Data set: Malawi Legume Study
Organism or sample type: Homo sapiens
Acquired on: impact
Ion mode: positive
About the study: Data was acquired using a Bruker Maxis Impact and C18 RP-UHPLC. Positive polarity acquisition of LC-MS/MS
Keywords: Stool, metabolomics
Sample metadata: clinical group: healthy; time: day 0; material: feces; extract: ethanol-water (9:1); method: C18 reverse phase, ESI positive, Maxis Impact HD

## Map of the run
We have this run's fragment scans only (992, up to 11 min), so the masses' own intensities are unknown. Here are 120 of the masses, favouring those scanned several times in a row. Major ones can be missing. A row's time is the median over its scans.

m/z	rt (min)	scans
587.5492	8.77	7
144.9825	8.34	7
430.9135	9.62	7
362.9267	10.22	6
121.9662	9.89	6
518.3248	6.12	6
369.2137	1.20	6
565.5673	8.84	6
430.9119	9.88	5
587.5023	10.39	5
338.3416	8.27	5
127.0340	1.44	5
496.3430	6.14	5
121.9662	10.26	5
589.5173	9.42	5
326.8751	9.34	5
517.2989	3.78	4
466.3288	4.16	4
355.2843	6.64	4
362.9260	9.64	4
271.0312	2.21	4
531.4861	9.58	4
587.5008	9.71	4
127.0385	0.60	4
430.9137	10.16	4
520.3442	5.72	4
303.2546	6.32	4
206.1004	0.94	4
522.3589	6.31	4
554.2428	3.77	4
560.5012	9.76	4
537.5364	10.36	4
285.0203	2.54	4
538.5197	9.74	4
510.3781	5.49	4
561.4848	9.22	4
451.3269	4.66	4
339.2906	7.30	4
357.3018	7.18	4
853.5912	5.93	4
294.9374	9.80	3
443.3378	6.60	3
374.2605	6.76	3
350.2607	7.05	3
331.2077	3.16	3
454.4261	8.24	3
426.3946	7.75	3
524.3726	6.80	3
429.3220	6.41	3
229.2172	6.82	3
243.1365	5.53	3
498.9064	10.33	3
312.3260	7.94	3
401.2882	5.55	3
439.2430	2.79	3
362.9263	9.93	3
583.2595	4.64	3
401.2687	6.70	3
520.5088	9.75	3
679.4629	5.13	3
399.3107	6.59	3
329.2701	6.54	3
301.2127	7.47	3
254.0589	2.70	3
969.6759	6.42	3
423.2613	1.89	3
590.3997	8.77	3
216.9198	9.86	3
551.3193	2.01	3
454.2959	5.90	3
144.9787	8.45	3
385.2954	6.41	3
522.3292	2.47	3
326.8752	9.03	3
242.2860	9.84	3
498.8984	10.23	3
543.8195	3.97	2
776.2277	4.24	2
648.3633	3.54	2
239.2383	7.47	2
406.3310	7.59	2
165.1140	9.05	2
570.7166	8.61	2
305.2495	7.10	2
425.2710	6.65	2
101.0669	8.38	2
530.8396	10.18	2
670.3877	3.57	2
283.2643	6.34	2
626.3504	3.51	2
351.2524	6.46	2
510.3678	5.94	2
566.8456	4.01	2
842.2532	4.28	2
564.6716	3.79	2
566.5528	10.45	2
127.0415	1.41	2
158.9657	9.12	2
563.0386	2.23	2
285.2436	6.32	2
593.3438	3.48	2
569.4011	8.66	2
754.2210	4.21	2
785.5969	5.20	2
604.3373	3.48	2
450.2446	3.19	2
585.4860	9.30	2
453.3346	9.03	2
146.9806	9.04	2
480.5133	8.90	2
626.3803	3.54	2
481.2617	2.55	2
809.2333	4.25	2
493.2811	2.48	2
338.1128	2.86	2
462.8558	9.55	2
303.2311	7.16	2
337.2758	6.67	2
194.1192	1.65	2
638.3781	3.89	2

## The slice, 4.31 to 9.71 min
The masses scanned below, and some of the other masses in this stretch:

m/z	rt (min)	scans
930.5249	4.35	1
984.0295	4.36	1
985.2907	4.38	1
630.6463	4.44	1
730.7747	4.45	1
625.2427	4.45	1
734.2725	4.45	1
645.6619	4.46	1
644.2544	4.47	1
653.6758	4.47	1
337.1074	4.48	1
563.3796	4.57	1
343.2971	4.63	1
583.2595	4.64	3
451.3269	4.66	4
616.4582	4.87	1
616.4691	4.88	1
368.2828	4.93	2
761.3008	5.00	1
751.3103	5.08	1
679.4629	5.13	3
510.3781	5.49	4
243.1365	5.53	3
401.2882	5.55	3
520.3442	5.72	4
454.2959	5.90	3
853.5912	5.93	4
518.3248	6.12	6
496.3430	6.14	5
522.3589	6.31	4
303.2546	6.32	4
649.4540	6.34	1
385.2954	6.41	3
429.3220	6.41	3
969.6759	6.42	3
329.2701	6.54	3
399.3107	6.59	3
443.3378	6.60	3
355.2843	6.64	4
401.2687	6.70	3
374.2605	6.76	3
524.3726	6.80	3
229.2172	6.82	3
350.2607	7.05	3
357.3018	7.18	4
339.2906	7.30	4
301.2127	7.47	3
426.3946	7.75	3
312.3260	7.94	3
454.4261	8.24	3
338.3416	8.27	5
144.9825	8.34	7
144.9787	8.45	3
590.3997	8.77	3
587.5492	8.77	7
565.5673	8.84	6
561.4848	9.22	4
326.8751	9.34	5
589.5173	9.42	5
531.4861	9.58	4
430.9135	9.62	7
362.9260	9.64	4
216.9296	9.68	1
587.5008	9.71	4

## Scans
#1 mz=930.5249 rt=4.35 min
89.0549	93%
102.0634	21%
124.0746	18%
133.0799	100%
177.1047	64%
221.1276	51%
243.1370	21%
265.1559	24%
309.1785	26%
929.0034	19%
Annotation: Tentative composition C48H77NNaO15+. Another ion of the same compound would help confirm this. Some main peaks are unassigned, so the spectrum may be mixed.

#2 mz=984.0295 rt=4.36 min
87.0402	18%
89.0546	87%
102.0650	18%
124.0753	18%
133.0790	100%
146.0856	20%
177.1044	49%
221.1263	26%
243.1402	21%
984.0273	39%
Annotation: By mass alone: 102.0650 C3H8N3O+. No confident formula. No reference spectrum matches.

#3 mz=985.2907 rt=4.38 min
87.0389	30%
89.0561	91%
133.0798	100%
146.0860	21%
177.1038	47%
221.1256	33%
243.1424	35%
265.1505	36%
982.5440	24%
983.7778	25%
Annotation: No confident formula. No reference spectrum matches.

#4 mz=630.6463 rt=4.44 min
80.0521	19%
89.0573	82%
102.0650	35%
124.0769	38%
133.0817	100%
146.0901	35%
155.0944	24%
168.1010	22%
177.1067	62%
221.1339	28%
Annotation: By mass alone: 124.0769 C7H10NO+, 102.0650 C3H8N3O+. No confident formula. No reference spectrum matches.

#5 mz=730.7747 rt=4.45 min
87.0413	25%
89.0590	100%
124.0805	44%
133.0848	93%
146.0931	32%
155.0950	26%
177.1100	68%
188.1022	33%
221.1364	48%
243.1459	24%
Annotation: By mass alone: 89.0590 C4H9O2+. No confident formula. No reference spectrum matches.

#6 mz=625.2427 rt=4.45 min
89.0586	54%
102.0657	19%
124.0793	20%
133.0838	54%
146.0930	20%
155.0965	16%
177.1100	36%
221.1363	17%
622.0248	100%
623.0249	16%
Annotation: By mass alone: 89.0586 C4H9O2+. No confident formula. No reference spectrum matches.

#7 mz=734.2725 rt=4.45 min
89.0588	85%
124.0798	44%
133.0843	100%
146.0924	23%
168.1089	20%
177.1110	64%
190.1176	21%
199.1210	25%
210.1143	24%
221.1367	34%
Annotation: By mass alone: 89.0588 C4H9O2+. No confident formula. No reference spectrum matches.

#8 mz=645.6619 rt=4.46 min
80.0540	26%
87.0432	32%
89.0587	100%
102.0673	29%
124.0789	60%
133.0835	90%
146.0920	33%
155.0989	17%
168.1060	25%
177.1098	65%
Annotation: By mass alone: 89.0587 C4H9O2+, 87.0432 C4H7O2+. No confident formula. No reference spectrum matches.

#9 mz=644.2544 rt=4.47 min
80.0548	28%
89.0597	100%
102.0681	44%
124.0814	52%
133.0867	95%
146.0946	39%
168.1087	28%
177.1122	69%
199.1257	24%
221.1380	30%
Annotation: By mass alone: 133.0867 C6H13O3+, 89.0597 C4H9O2+. No confident formula. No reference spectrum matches.

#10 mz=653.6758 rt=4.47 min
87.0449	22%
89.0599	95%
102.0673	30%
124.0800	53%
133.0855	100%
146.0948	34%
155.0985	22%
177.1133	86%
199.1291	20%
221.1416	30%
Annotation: By mass alone: 89.0599 C4H9O2+, 87.0449 C4H7O2+. No confident formula. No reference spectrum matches.

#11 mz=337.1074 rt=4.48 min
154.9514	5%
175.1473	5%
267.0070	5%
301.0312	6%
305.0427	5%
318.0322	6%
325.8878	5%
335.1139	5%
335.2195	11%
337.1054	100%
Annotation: Tentative composition C18H18NaO5+. Another ion of the same compound would help confirm this.

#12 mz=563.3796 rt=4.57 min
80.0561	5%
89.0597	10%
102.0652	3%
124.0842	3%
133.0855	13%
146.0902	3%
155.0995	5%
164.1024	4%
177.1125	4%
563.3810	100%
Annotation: The ion is C27H56NaO10+. Another ion of the same compound would help confirm this.

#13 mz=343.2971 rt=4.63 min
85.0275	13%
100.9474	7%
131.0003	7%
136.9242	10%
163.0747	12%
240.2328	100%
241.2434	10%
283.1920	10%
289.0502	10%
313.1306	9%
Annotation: Tentative composition C19H39N2O3+.
Peaks: 85.0275: C4H5O2+; 163.0747: C10H11O2+; 240.2328: C15H30NO+

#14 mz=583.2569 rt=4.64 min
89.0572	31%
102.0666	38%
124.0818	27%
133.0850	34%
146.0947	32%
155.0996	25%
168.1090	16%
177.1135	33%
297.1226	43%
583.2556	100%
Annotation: Tentative composition C33H35N4O6+. A better scan would help confirm this.
Peaks: 102.0666: C3H8N3O+; 297.1226: C17H17N2O3+; 583.2556: C33H35N4O6+ precursor

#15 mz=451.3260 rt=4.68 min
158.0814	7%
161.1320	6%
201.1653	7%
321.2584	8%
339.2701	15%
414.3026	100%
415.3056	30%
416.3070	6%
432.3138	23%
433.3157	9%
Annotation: Glycoursodeoxycholic acid, CC(CCC(=O)NCC(=O)O)C1CCC2C3C(O)CC4CC(O)CCC4(C)C3CCC12C or a close isomer (C26H43NO5, [M+H]+). The selected precursor is its M+1 isotope peak.

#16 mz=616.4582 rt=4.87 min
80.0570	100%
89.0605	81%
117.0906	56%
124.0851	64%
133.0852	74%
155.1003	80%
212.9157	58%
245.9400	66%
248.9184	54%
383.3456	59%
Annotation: Tentative composition C30H66NO11+. A better scan would help confirm this. Some main peaks are unassigned, so the spectrum may be mixed.

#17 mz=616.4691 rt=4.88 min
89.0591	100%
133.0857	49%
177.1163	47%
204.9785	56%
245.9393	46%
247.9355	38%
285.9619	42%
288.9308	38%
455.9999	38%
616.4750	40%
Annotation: Tentative composition C30H66NO11+. A better scan would help confirm this. Some main peaks are unassigned, so the spectrum may be mixed.

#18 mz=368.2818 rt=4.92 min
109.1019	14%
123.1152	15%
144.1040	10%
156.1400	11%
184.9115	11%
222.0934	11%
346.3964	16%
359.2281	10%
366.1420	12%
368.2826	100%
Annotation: Tentative composition C21H38NO4+. A better scan would help confirm this.

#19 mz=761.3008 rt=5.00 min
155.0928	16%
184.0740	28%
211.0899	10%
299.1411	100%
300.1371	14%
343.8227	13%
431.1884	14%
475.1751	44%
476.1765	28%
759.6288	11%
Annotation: Tentative composition C39H45N4O12+. A better scan would help confirm this.
Peaks: 155.0928: C6H11N4O+; 476.1765: C20H30NO12+
Candidates for C39H44N4O12 [M+H]+, with the chance of each: Bilirubin glucuronide, C=CC1=C(C)C(=Cc2[nH]c(Cc3[nH]c(C=C4NC(=O)C(C)=C4C=C)c(C)c3CCC(=O)O)c(CCC(=O)OC3OC(C(=O)O)C(O)C(O)C3O)c2C)NC1=O: 0.14; mono(glucosyluronic acid)bilirubin, C=CC1=C(C)C(=Cc2[nH]c(Cc3[nH]c(C=C4NC(=O)C(C)=C4C=C)c(C)c3CCC(=O)OC3OC(C(=O)O)C(O)C(O)C3O)c(CCC(=O)O)c2C)NC1=O: 0.08; C=CC1=C(C)C(=CC2=NC(Cc3[nH]c(C=C4NC(=O)C(C)=C4C=C)c(C)c3CCC(=O)OC3OC(C(=O)O)C(O)C(O)C3O)C(CCC(=O)O)=C2C)NC1=O: 0.05; C=CC1=C(C)C(=Cc2[nH]c(Cc3[nH]c(C=C4NC(=O)C(C)=C4C=C)c(C)c3CCC(=O)O)c(CCC(=O)OC3C(O)OC(C(=O)O)C(O)C3O)c2C)NC1=O: 0.03; something else: 0.70

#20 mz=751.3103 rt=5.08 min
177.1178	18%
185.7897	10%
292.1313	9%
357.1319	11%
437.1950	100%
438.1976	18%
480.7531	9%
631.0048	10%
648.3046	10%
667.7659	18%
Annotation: Tentative formulas, best first: C40H51N2O8S2+ 0.18. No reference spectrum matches.

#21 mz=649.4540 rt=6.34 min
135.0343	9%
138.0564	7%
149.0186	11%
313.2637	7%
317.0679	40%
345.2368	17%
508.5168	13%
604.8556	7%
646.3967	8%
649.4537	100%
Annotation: No confident formula. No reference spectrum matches.

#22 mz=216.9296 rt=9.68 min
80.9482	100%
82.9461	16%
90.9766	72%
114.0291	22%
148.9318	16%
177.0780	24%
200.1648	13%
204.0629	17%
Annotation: Reads as inorganic or metal-containing ion.

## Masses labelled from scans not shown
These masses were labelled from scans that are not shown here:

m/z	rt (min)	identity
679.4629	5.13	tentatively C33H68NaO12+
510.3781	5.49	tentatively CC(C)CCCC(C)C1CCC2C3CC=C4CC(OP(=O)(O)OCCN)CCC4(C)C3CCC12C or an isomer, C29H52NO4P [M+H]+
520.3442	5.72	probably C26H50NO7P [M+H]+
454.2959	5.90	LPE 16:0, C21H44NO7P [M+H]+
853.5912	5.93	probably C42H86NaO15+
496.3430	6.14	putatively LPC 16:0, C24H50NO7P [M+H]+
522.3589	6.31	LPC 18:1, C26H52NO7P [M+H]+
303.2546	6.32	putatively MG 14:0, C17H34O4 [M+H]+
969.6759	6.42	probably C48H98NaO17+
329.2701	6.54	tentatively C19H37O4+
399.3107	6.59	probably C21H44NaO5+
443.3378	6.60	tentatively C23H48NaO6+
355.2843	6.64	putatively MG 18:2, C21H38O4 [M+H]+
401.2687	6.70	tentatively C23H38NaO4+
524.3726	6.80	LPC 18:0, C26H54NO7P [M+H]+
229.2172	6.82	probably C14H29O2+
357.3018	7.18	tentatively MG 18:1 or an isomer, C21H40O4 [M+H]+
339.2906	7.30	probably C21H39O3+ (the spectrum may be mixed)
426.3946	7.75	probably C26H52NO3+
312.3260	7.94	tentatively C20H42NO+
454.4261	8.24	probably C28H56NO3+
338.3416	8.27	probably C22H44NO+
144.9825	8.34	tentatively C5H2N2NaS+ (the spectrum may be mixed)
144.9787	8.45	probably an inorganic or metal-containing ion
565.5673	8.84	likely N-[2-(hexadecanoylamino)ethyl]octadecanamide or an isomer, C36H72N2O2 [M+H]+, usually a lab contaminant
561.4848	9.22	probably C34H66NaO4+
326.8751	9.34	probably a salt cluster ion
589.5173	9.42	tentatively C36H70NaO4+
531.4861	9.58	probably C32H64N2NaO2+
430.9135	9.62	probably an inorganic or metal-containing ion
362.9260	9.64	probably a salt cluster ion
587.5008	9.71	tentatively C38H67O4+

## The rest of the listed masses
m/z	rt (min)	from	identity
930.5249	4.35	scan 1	tentatively C48H77NNaO15+ (the spectrum may be mixed)
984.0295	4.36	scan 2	unknown
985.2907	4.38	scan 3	unknown
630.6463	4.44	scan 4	unknown
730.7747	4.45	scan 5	unknown
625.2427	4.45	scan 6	unknown
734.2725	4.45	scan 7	unknown
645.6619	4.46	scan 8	unknown
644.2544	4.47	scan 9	unknown
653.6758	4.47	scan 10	unknown
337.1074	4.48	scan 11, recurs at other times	tentatively C18H18NaO5+ (perhaps background, or a peak's tail)
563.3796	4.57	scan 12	probably C27H56NaO10+
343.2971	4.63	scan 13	tentatively C19H39N2O3+
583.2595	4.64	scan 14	tentatively C33H35N4O6+
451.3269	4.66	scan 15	perhaps an isotope peak of C26H44NO5+
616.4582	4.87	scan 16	tentatively C30H66NO11+ (the spectrum may be mixed)
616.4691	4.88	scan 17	tentatively C30H66NO11+ (the spectrum may be mixed)
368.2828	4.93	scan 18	tentatively C21H38NO4+
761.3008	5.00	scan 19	tentatively C39H45N4O12+
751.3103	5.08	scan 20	unknown
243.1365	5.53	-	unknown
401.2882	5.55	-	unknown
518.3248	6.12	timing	probably [M+Na]+ of the molecule that gives 496.3430 (putatively LPC 16:0)
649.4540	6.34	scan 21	unknown
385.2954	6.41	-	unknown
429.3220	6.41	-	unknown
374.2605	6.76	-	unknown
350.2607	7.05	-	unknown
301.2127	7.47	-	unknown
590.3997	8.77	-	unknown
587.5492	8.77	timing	probably [M+Na]+ of the molecule that gives 565.5673 (likely N-[2-(hexadecanoylamino)ethyl]octadecanamide or an isomer), usually a lab contaminant
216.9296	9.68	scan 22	probably an inorganic or metal-containing ion

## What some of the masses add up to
- At 6.14 min, 2 masses probably come from one molecule, putatively LPC 16:0 (C24H50NO7P): 496.3430 [M+H]+ and 518.3248 [M+Na]+.
- At 8.84 min, 2 masses probably come from one molecule, likely N-[2-(hexadecanoylamino)ethyl]octadecanamide or an isomer (C36H72N2O2), usually a lab contaminant: 565.5673 [M+H]+ and 587.5492 [M+Na]+.